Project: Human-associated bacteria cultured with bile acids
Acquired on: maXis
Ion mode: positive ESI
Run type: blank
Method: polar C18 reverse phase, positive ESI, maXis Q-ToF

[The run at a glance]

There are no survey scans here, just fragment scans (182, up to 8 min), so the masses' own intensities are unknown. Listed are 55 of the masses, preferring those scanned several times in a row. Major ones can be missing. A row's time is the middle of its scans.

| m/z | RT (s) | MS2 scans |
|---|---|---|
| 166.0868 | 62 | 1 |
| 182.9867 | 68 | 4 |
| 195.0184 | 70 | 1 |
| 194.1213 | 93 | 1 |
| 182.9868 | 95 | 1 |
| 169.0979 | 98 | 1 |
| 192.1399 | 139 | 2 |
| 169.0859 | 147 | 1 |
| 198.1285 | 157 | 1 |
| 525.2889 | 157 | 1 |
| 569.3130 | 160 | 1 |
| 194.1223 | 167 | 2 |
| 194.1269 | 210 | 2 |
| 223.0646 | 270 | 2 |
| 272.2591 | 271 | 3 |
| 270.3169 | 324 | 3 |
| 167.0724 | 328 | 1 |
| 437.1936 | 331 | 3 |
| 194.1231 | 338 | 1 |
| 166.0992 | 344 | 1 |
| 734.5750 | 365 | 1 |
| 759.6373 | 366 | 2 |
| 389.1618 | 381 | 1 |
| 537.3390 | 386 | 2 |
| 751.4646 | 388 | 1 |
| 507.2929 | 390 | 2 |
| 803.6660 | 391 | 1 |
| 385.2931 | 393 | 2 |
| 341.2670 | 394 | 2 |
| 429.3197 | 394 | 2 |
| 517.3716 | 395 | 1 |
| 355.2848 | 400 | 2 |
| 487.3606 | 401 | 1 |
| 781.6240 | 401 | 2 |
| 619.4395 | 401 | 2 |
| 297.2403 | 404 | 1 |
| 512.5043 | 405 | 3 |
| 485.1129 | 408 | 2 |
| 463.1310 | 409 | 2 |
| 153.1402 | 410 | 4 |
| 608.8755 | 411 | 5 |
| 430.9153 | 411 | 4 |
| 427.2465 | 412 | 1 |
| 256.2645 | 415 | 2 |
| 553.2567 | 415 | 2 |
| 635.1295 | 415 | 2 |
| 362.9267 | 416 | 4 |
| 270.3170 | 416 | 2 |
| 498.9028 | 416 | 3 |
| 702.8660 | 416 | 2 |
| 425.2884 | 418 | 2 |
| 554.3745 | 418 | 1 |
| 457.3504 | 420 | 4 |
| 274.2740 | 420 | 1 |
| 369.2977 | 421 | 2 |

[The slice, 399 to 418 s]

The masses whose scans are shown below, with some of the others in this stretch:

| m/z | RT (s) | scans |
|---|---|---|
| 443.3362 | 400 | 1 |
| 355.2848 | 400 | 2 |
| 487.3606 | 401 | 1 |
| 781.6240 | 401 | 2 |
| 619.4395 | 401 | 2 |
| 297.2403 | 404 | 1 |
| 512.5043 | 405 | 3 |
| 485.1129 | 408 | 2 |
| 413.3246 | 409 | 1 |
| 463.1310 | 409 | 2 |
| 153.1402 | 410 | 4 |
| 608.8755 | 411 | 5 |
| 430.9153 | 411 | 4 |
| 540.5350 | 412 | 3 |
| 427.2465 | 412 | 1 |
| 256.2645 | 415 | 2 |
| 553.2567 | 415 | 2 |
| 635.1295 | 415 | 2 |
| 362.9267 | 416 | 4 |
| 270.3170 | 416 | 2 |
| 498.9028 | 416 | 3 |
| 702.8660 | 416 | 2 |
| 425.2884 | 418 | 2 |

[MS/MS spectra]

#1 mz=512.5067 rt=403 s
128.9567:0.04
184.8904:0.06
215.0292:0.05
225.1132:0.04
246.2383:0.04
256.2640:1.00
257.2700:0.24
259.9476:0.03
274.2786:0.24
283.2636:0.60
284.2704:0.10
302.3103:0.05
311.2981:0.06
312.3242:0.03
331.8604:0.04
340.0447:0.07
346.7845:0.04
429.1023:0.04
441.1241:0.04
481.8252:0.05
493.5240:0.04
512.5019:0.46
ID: Ion formula C32H66NO3+; adduct and structure open. This scan alone may not settle the call.
Peak assignments:
- m/z 512.5019 C32H66NO3+ (precursor)
- m/z 283.2636 C18H35O2+
- m/z 256.2640 C16H34NO+

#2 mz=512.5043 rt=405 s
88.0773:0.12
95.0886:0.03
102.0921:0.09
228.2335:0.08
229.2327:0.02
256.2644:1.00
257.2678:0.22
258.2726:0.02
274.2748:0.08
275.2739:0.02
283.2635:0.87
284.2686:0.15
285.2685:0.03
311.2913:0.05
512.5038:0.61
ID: Ion formula C32H66NO3+; adduct and structure open.
Peak assignments:
- m/z 512.5038 C32H66NO3+ (precursor)
- m/z 283.2635 C18H35O2+
- m/z 274.2748 C16H36NO2+
- m/z 256.2644 C16H34NO+
- m/z 228.2335 C14H30NO+
- m/z 102.0921 C5H12NO+

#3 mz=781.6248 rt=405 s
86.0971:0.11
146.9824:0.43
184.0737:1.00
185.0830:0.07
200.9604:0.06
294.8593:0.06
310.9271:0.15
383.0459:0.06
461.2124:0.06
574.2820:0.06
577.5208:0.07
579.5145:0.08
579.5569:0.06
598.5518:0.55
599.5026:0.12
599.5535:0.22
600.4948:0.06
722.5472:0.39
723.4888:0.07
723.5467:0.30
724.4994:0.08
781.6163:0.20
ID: A weak lead: SM 40:4;O2, C45H85N2O6P, [M+H]+. This scan alone may not settle the call.
Peak assignments:
- m/z 781.6163 C45H86N2O6P+ (precursor)
- m/z 723.5467 C41H76N2O6P+
- m/z 722.5472 C42H77NO6P+
- m/z 184.0737 C5H15NO4P+
- m/z 86.0971 C5H12N+

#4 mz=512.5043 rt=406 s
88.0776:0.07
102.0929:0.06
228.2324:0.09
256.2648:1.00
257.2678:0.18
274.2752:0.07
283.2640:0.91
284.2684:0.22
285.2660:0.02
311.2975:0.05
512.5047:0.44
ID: Ion formula C32H66NO3+; adduct and structure open.
Peak assignments:
- m/z 512.5047 C32H66NO3+ (precursor)
- m/z 283.2640 C18H35O2+
- m/z 274.2752 C16H36NO2+
- m/z 256.2648 C16H34NO+
- m/z 228.2324 C14H30NO+

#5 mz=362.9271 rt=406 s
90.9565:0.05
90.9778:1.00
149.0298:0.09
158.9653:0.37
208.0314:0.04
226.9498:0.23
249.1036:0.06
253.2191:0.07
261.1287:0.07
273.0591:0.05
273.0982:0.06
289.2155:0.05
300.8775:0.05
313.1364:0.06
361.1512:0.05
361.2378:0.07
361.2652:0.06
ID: Reads as salt cluster ion.

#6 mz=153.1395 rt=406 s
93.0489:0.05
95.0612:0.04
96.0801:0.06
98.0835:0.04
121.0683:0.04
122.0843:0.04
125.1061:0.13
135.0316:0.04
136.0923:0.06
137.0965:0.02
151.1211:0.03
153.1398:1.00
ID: Ion formula probably C9H17N2+.

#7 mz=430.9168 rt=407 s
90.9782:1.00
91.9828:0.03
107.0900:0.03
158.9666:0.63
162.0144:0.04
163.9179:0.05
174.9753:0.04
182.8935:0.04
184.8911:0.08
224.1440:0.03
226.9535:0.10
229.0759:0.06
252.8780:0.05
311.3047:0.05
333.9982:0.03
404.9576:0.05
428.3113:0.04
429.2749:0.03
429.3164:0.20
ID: Reads as salt cluster ion.

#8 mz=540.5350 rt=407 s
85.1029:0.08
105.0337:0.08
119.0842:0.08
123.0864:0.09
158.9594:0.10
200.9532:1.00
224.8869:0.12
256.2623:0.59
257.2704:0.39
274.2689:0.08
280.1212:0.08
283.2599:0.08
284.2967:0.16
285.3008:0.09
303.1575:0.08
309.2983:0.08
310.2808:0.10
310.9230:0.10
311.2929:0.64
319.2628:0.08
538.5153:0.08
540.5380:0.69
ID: Ion formula probably C34H70NO3+.
Peak assignments:
- m/z 540.5380 C34H70NO3+ (precursor)
- m/z 311.2929 C20H39O2+
- m/z 256.2623 C16H34NO+

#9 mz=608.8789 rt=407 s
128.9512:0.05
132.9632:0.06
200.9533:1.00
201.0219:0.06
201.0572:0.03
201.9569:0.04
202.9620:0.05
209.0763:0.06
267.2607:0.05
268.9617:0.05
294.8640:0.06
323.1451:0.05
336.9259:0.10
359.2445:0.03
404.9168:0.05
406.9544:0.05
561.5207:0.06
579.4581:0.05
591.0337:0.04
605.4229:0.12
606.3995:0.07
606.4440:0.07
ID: Reads as inorganic or metal-containing ion. This scan alone may not settle the call.

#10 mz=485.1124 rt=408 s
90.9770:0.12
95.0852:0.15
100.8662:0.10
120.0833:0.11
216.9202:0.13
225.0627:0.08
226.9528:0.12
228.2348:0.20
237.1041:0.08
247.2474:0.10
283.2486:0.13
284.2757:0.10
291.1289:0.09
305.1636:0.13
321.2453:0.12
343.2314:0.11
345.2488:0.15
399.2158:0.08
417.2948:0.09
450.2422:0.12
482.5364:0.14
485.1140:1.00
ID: Ion formula C23H21F3N2NaO3S+; adduct and structure open. This ion alone may not settle the call.

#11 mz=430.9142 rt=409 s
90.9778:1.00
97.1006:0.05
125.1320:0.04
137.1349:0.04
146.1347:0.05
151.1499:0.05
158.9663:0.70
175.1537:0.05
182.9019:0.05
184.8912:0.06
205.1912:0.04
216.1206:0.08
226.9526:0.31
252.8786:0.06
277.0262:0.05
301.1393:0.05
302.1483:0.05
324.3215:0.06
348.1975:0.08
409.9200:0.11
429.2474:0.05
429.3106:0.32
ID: Reads as salt cluster ion. This scan alone may not settle the call.

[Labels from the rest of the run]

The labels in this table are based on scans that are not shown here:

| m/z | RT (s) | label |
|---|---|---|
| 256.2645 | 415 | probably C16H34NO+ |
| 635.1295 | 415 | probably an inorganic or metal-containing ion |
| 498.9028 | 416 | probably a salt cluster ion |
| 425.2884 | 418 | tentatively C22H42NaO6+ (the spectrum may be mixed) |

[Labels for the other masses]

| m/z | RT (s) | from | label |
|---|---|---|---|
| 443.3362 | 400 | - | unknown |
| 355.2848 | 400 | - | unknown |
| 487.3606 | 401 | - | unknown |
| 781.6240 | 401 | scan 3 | tentatively SM 40:4;O2, C45H85N2O6P [M+H]+ |
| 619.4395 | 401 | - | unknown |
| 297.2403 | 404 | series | likely an ethoxylated polymer, in a series 44.026 Da apart in neutral mass |
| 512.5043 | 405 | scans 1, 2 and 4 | probably C32H66NO3+ |
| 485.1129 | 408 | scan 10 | probably C23H21F3N2NaO3S+ |
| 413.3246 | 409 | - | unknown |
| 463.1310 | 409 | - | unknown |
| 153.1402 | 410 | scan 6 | tentatively C9H17N2+ |
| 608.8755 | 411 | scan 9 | probably an inorganic or metal-containing ion |
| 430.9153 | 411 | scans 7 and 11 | probably a salt cluster ion |
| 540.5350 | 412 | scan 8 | tentatively C34H70NO3+ |
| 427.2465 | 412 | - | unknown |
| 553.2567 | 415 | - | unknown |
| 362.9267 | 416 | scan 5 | probably a salt cluster ion |
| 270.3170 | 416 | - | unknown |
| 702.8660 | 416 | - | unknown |